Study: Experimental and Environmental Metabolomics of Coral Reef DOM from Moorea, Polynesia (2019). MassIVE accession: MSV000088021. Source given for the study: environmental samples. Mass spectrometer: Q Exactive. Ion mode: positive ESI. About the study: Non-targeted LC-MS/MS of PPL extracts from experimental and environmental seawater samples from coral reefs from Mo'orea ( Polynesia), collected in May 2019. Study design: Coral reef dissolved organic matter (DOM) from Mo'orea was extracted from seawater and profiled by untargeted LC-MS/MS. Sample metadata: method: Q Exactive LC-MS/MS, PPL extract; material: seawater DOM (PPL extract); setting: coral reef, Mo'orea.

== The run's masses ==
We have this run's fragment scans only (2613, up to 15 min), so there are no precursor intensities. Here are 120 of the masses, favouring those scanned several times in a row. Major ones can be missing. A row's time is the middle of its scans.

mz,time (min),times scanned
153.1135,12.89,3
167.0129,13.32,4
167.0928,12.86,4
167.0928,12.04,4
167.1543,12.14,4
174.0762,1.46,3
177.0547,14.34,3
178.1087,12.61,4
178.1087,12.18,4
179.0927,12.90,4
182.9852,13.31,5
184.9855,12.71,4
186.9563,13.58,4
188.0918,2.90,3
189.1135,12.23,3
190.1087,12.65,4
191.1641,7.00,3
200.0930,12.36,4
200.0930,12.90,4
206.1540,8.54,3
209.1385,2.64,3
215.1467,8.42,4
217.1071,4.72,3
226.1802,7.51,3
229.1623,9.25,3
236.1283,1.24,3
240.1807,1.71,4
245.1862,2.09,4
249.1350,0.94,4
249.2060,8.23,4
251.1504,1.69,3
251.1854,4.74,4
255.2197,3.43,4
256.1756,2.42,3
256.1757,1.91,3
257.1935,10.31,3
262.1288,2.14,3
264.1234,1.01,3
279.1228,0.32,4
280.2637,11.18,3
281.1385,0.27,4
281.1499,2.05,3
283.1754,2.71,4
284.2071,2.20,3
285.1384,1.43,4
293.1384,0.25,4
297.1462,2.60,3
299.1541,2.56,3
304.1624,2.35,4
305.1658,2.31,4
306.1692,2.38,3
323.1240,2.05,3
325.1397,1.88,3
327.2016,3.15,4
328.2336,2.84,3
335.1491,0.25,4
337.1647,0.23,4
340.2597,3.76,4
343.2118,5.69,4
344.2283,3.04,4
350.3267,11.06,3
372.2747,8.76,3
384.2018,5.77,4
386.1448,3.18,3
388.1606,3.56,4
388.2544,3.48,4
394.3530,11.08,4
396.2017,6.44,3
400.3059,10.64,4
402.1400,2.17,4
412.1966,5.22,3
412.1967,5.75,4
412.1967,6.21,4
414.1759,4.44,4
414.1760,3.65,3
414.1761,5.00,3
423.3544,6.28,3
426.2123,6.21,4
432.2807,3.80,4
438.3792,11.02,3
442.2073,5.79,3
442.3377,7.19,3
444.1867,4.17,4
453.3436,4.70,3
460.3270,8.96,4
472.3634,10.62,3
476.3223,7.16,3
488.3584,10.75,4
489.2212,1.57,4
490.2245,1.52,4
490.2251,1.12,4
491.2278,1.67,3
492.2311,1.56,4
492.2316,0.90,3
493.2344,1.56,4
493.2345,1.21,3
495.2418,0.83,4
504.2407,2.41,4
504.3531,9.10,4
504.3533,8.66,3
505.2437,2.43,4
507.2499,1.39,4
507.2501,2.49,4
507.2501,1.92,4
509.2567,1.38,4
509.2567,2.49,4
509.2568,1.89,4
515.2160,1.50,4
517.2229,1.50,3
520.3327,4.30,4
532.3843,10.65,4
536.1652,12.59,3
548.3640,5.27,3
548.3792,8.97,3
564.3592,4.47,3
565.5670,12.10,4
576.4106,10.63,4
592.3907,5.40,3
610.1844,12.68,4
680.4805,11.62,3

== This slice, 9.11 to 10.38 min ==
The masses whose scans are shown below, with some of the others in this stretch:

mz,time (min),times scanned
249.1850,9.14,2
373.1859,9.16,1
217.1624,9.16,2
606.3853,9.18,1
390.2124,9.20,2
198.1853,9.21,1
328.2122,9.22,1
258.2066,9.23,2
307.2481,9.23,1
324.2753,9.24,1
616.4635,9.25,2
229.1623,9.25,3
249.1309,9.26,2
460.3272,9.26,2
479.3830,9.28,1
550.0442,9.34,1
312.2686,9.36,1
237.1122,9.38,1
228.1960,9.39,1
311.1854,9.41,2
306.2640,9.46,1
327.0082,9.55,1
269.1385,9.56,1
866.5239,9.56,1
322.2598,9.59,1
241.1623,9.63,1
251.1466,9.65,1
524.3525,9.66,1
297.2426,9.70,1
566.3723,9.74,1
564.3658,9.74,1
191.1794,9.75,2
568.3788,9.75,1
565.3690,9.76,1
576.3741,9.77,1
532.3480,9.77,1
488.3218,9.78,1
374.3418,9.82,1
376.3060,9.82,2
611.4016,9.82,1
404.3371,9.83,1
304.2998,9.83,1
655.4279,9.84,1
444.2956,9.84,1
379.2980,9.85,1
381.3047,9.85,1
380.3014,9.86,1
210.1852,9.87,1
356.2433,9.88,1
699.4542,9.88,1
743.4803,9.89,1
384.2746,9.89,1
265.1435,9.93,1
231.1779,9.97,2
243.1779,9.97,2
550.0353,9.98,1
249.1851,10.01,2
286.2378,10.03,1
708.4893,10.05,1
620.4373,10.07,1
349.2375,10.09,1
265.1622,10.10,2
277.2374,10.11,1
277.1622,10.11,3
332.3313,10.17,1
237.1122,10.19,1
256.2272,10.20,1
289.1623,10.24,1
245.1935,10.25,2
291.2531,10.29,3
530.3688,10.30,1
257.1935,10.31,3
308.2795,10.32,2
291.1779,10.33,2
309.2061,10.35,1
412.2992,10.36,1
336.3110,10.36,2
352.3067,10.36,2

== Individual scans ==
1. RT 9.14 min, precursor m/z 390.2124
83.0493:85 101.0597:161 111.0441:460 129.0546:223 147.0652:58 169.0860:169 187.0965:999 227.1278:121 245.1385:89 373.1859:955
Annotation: Ion formula C18H32NO8+; adduct and structure open. (p = 1.00).
Peaks:
  373.1859 C18H29O8+ loss of NH3
  245.1385 C12H21O5+
  227.1278 C12H19O4+
  187.0965 C9H15O4+
  169.0860 C9H13O3+
  147.0652 C6H11O4+
  129.0546 C6H9O3+
  111.0441 C6H7O2+
  101.0597 C5H9O2+
  83.0493 C5H7O+

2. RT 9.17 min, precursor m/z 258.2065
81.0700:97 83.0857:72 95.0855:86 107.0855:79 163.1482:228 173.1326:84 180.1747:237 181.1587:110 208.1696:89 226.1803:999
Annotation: Ion formula C14H28NO3+; adduct and structure open. (p = 1.00).
Peaks:
  226.1803 C13H24NO2+ loss of CH4O
  208.1696 C13H22NO+
  181.1587 C12H21O+ loss of C2H7NO2
  180.1747 C12H22N+ loss of C2H6O3
  173.1326 C13H17+
  163.1482 C12H19+
  107.0855 C8H11+
  95.0855 C7H11+
  83.0857 C6H11+
  81.0700 C6H9+

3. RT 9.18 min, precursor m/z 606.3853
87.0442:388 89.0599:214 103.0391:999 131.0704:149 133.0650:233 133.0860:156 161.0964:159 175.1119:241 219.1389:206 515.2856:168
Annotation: Likely formula C30H52O11 ([M+NH4]+, ion C30H56NO11+). (p = 0.99).
Peaks:
  219.1389 C14H19O2+
  175.1119 C12H15O+
  161.0964 C11H13O+
  133.0860 C6H13O3+
  133.0650 C9H9O+
  131.0704 C6H11O3+
  103.0391 C4H7O3+
  89.0599 C4H9O2+
  87.0442 C4H7O2+

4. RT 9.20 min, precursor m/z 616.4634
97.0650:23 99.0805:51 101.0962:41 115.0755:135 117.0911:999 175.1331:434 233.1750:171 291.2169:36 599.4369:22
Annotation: [M+NH4]+ of C30H62O11: PPG (10), CC(O)COC(C)COC(C)COC(C)COC(C)COC(C)COC(C)COC(C)COC(C)COC(C)CO, or an isomer much like it. (p = 0.95).
Peaks:
  233.1750 C12H25O4+
  175.1331 C9H19O3+
  117.0911 C6H13O2+
  115.0755 C6H11O2+
  101.0962 C6H13O+
  99.0805 C6H11O+
Possible structures for C30H62O11 [M+NH4]+ (probability):
  PPG (10), CC(O)COC(C)COC(C)COC(C)COC(C)COC(C)COC(C)COC(C)COC(C)COC(C)CO, p=0.48
  CC(O)COC(C)COC(C)COC(C)COC(C)COCC(C)OCC(C)OCC(C)OCC(C)OCC(C)O, p=0.10
  something else, p=0.42

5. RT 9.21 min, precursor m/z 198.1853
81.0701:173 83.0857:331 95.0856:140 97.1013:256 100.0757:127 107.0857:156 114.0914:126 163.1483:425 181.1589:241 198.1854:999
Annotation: Ion formula C12H24NO+; adduct and structure open. (p = 1.00).
Peaks:
  198.1854 precursor
  181.1589 C12H21O+ loss of NH3
  163.1483 C12H19+ loss of H2O + NH3
  114.0914 C6H12NO+ loss of C6H12
  107.0857 C8H11+
  100.0757 C5H10NO+ loss of C7H14
  97.1013 C7H13+
  95.0856 C7H11+
  83.0857 C6H11+
  81.0701 C6H9+

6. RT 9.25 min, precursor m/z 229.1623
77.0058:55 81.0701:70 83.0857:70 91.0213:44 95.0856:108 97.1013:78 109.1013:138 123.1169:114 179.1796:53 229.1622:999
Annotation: Likely formula C13H24OS ([M+H]+, ion C13H25OS+). (p = 0.91).
Peaks:
  229.1622 precursor
  179.1796 C13H23+ loss of H2OS
  123.1169 C9H15+
  109.1013 C8H13+
  97.1013 C7H13+
  95.0856 C7H11+
  91.0213 C3H7OS+
  83.0857 C6H11+
  81.0701 C6H9+
  77.0058 C2H5OS+

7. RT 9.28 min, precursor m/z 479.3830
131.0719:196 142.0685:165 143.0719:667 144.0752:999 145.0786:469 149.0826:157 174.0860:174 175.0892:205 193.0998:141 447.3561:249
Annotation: Losses from the precursor: CH4O to 447.3561. Small ions: 149.0826 C7H9N4+.

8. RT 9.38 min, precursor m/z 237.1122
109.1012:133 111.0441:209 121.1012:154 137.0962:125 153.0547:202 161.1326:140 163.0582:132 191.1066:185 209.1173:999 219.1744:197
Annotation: Ion formula C13H17O4+; adduct and structure open. (p = 0.99).
Peaks:
  209.1173 C12H17O3+ loss of CO
  191.1066 C12H15O2+ loss of CH2O2
  153.0547 C8H9O3+ loss of C5H8O
  137.0962 C9H13O+
  121.1012 C9H13+
  111.0441 C6H7O2+
  109.1012 C8H13+

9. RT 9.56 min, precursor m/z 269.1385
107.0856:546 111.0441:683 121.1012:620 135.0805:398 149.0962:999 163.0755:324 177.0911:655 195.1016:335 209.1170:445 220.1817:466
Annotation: Ion formula C14H21O5+; adduct and structure open. (p = 1.00).
Peaks:
  209.1170 C12H17O3+ loss of C2H4O2
  195.1016 C11H15O3+ loss of C3H6O2
  177.0911 C11H13O2+ loss of C3H8O3
  163.0755 C10H11O2+
  149.0962 C10H13O+
  135.0805 C9H11O+
  121.1012 C9H13+
  111.0441 C6H7O2+
  107.0856 C8H11+

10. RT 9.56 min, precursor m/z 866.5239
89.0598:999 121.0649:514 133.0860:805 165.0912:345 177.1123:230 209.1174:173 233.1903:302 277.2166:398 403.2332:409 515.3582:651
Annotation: Small ions: 165.0912 C10H13O2+, 133.0860 C6H13O3+, 121.0649 C8H9O+, 89.0598 C4H9O2+.

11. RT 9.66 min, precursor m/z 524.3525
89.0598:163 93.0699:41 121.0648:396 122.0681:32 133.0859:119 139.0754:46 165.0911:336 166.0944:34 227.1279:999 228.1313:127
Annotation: Small ions: 133.0859 C6H13O3+, 121.0648 C8H9O+, 89.0598 C4H9O2+.

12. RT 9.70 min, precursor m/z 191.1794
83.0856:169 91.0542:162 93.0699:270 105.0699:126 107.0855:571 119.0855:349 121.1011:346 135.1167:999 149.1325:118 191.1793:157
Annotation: Ion formula C14H23+; adduct and structure open. May be an in-source fragment. (p = 1.00).
Peaks:
  191.1793 precursor
  149.1325 C11H17+ loss of C3H6
  135.1167 C10H15+ loss of C4H8
  121.1011 C9H13+ loss of C5H10
  119.0855 C9H11+ loss of C5H12
  107.0855 C8H11+ loss of C6H12
  105.0699 C8H9+ loss of C6H14
  93.0699 C7H9+ loss of C7H14
  91.0542 C7H7+
  83.0856 C6H11+

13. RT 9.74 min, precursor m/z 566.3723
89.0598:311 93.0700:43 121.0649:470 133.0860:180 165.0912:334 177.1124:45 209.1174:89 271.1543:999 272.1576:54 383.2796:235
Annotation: Small ions: 165.0912 C10H13O2+, 133.0860 C6H13O3+, 121.0649 C8H9O+, 89.0598 C4H9O2+.

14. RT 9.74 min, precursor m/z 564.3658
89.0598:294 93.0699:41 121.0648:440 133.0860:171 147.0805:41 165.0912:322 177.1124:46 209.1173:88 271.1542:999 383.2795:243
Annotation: Ranked ion formulas (unconfirmed): C28H55NO8P+, score 0.63; C30H50N3O7+, score 0.16. The first would be C28H54NO8P as [M+H]+. Under C28H55NO8P+: fragments: 383.2795 C22H39O5+, 271.1542 C14H23O5+, 209.1173 C12H17O3+, 165.0912 C10H13O2+, 147.0805 C10H11O+, 121.0648 C8H9O+, 93.0699 C7H9+.

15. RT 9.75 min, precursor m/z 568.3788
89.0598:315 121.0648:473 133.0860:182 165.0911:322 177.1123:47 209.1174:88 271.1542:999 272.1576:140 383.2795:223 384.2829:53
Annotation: Small ions: 165.0911 C10H13O2+, 133.0860 C6H13O3+, 121.0648 C8H9O+, 89.0598 C4H9O2+.

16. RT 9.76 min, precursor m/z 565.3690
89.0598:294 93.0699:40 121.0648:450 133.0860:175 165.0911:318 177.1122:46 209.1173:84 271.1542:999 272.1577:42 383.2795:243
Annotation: Small ions: 165.0911 C10H13O2+, 133.0860 C6H13O3+, 121.0648 C8H9O+, 89.0598 C4H9O2+.

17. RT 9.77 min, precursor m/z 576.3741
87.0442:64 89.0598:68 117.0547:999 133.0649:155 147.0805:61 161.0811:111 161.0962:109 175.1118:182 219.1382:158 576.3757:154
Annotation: Likely formula C29H50O10 ([M+NH4]+, ion C29H54NO10+). (p = 0.99).
Peaks:
  576.3757 precursor
  219.1382 C14H19O2+
  175.1118 C12H15O+
  161.0962 C11H13O+
  161.0811 C7H13O4+
  147.0805 C10H11O+
  133.0649 C9H9O+
  117.0547 C5H9O3+
  89.0598 C4H9O2+
  87.0442 C4H7O2+

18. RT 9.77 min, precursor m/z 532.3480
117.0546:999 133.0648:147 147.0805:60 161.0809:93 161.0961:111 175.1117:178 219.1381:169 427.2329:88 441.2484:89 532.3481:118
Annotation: Likely formula C27H46O9 ([M+NH4]+, ion C27H50NO9+). (p = 0.99).
Peaks:
  532.3481 precursor
  219.1381 C14H19O2+
  175.1117 C12H15O+
  161.0961 C11H13O+
  161.0809 C7H13O4+
  147.0805 C10H11O+
  133.0648 C9H9O+
  117.0546 C5H9O3+

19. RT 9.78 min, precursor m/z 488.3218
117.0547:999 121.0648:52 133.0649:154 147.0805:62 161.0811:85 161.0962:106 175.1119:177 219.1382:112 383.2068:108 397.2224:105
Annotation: Likely formula C25H42O8 ([M+NH4]+, ion C25H46NO8+). (p = 0.99).
Peaks:
  219.1382 C14H19O2+
  175.1119 C12H15O+
  161.0962 C11H13O+
  161.0811 C7H13O4+
  147.0805 C10H11O+
  133.0649 C9H9O+
  121.0648 C8H9O+
  117.0547 C5H9O3+

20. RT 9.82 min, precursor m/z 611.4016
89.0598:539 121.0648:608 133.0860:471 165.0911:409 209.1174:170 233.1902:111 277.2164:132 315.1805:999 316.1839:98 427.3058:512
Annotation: Small ions: 165.0911 C10H13O2+, 133.0860 C6H13O3+, 121.0648 C8H9O+, 89.0598 C4H9O2+.

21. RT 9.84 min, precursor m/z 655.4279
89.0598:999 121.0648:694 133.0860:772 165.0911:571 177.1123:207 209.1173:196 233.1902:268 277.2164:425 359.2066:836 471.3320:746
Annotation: Small ions: 165.0911 C10H13O2+, 133.0860 C6H13O3+, 121.0648 C8H9O+, 89.0598 C4H9O2+.

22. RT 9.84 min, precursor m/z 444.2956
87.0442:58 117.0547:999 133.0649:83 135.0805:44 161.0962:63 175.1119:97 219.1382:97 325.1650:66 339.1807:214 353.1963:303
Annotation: Likely formula C23H38O7 ([M+NH4]+, ion C23H42NO7+). A better scan would help confirm this. (p = 0.83).
Peaks:
  219.1382 C14H19O2+
  175.1119 C12H15O+
  161.0962 C11H13O+
  135.0805 C9H11O+
  133.0649 C9H9O+
  117.0547 C5H9O3+
  87.0442 C4H7O2+

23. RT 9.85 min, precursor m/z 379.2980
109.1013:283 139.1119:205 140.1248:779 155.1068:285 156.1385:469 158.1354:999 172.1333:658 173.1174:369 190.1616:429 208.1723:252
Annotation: Best ion formula, uncertain: C25H40NaO+. Another ion of the same compound would help confirm this. Some main peaks are unassigned, so the spectrum may be mixed.

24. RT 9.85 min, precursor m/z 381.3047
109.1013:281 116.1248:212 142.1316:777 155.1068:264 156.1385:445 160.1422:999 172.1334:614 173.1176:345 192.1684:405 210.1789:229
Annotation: Small ions: 173.1176 C9H17O3+, 172.1334 C9H18NO2+, 156.1385 C9H18NO+, 155.1068 C9H15O2+, 109.1013 C8H13+.

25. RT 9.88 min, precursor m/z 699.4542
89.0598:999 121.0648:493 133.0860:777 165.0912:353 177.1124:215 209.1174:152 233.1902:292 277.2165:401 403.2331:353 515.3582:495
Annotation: Small ions: 165.0912 C10H13O2+, 133.0860 C6H13O3+, 121.0648 C8H9O+, 89.0598 C4H9O2+. Ranked ion formulas (unconfirmed): C35H63N4O10+, score 0.45.

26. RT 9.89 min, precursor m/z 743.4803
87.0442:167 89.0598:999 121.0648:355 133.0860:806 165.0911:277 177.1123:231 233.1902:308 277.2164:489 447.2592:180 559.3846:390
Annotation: Small ions: 133.0860 C6H13O3+, 121.0648 C8H9O+, 89.0598 C4H9O2+, 87.0442 C4H7O2+. Ranked ion formulas (unconfirmed): C37H67N4O11+, score 0.21.

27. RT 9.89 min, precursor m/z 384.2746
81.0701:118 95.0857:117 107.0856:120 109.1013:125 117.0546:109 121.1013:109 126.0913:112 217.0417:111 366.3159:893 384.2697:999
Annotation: Ion formula C21H38NO5+; adduct and structure open. A better scan would help confirm this.

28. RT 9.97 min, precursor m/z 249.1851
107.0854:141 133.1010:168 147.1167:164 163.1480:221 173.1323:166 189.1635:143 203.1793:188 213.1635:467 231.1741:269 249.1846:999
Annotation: Ion formula C16H25O2+; adduct and structure open. (p = 1.00).
Peaks:
  249.1846 precursor
  231.1741 C16H23O+ loss of H2O
  213.1635 C16H21+ loss of 2 H2O
  203.1793 C15H23+ loss of CH2O2
  189.1635 C14H21+ loss of C2H4O2
  173.1323 C13H17+ loss of C3H8O2
  163.1480 C12H19+ loss of C4H6O2
  147.1167 C11H15+
  133.1010 C10H13+
  107.0854 C8H11+

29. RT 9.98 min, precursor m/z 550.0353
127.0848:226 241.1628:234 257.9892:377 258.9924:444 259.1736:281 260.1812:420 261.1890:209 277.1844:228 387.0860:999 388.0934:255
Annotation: No annotation.

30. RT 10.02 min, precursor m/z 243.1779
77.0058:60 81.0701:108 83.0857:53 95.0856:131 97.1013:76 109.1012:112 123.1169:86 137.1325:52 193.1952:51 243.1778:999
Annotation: Ion formula C14H27OS+; adduct and structure open. (p = 0.90).
Peaks:
  243.1778 precursor
  193.1952 C14H25+ loss of H2OS
  137.1325 C10H17+
  123.1169 C9H15+
  109.1012 C8H13+
  97.1013 C7H13+
  95.0856 C7H11+
  83.0857 C6H11+
  81.0701 C6H9+
  77.0058 C2H5OS+

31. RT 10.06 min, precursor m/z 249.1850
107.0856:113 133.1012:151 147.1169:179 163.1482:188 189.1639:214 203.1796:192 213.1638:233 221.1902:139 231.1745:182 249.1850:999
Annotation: Ion formula C16H25O2+; adduct and structure open. (p = 1.00).
Peaks:
  249.1850 precursor
  231.1745 C16H23O+ loss of H2O
  221.1902 C15H25O+ loss of CO
  213.1638 C16H21+ loss of 2 H2O
  203.1796 C15H23+ loss of CH2O2
  189.1639 C14H21+ loss of C2H4O2
  163.1482 C12H19+ loss of C4H6O2
  147.1169 C11H15+
  133.1012 C10H13+
  107.0856 C8H11+

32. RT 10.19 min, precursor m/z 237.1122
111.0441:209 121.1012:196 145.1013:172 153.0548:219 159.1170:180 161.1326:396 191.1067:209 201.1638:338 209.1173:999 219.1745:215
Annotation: Ion formula C13H17O4+; adduct and structure open. (p = 0.99).
Peaks:
  209.1173 C12H17O3+ loss of CO
  191.1067 C12H15O2+ loss of CH2O2
  159.1170 C12H15+ loss of CH2O4
  153.0548 C8H9O3+ loss of C5H8O
  145.1013 C11H13+ loss of C2H4O4
  121.1012 C9H13+
  111.0441 C6H7O2+
Possible structures for C13H16O4 [M+H]+ (probability):
  CC1(C)CC(=O)C2=C(C1)OC1OC(=O)CC21C, p=0.05
  CC1(C)CC(=O)C2=C(C1)OC1(CCC(=O)O1)C2, p=0.05
  something else, p=0.90

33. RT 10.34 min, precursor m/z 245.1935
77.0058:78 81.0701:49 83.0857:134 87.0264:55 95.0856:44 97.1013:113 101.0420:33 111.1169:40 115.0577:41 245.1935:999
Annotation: Likely formula C14H28OS ([M+H]+, ion C14H29OS+). (p = 0.90).
Peaks:
  245.1935 precursor
  115.0577 C6H11S+
  111.1169 C8H15+
  101.0420 C5H9S+
  97.1013 C7H13+
  95.0856 C7H11+
  87.0264 C4H7S+
  83.0857 C6H11+
  81.0701 C6H9+
  77.0058 C2H5OS+

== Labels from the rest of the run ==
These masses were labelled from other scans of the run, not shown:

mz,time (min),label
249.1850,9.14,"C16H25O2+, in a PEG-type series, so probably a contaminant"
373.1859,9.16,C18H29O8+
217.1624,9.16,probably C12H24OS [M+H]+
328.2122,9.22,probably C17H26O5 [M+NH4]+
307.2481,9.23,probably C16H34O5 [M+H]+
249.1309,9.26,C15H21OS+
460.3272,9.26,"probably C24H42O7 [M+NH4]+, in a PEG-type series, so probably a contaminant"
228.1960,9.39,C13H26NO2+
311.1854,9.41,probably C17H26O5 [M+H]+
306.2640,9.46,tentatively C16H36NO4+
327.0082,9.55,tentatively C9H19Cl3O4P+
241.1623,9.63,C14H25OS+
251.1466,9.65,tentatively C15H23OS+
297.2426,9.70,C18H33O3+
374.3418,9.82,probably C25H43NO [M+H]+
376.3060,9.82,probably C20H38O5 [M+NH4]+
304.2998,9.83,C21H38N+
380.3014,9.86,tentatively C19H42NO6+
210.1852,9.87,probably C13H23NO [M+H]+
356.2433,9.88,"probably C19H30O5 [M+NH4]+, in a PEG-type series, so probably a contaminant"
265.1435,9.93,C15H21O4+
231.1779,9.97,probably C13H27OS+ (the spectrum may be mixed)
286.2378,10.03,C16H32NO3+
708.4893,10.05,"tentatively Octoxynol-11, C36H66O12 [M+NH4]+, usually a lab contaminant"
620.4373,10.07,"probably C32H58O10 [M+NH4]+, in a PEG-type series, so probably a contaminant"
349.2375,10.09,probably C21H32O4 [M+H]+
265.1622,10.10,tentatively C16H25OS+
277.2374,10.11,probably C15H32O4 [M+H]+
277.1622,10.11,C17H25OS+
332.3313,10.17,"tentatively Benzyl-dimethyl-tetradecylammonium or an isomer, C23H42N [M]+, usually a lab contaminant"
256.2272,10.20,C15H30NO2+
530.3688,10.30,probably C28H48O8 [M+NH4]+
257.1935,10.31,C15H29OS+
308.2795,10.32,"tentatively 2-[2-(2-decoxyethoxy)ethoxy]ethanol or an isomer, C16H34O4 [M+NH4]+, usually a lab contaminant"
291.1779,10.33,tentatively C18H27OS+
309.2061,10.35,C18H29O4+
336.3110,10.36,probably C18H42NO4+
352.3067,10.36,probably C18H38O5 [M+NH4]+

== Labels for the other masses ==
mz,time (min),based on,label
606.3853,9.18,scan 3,"probably C30H52O11 [M+NH4]+, in a PEG-type series, so probably a contaminant"
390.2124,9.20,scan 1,C18H32NO8+
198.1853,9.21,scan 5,C12H24NO+
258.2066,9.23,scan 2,C14H28NO3+
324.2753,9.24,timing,probably [M+NH4]+ of the molecule that gives 307.2481 (C16H34O5)
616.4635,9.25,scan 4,"PPG (10) or an isomer, C30H62O11 [M+NH4]+, usually a lab contaminant"
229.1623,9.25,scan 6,probably C13H24OS [M+H]+
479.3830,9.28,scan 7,unassigned
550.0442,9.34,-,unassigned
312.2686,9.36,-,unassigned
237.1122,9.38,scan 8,C13H17O4+
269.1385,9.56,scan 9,C14H21O5+
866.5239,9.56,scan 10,unassigned
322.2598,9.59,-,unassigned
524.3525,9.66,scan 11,unassigned
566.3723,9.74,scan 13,unassigned
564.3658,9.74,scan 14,unassigned
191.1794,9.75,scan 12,C14H23+
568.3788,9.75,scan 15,unassigned
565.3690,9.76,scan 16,unassigned
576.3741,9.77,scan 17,"probably C29H50O10 [M+NH4]+, in a PEG-type series, so probably a contaminant"
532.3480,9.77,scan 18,"probably C27H46O9 [M+NH4]+, in a PEG-type series, so probably a contaminant"
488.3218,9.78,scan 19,"probably C25H42O8 [M+NH4]+, in a PEG-type series, so probably a contaminant"
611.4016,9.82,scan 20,unassigned
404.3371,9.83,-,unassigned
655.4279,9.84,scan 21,unassigned
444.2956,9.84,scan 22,"probably C23H38O7 [M+NH4]+, in a PEG-type series, so probably a contaminant"
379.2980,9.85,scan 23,tentatively C25H40NaO+ (the spectrum may be mixed)
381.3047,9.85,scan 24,unassigned
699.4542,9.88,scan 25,unassigned
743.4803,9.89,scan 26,unassigned
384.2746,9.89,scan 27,probably C21H38NO5+
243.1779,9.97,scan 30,C14H27OS+
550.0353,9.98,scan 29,unassigned
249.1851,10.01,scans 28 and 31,C16H25O2+
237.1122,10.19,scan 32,C13H17O4+
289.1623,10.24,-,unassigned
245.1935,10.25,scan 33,probably C14H28OS [M+H]+
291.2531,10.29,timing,"probably [M+H]+ of the molecule that gives 308.2795 (tentatively 2-[2-(2-decoxyethoxy)ethoxy]ethanol or an isomer), usually a lab contaminant"
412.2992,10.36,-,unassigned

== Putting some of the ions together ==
- At 9.23 min, 2 masses probably come from one molecule, C16H34O5: 307.2481 [M+H]+ and 324.2753 [M+NH4]+.
- At 10.32 min, 2 masses probably come from one molecule, tentatively 2-[2-(2-decoxyethoxy)ethoxy]ethanol or an isomer (C16H34O4), usually a lab contaminant: 308.2795 [M+NH4]+ and 291.2531 [M+H]+.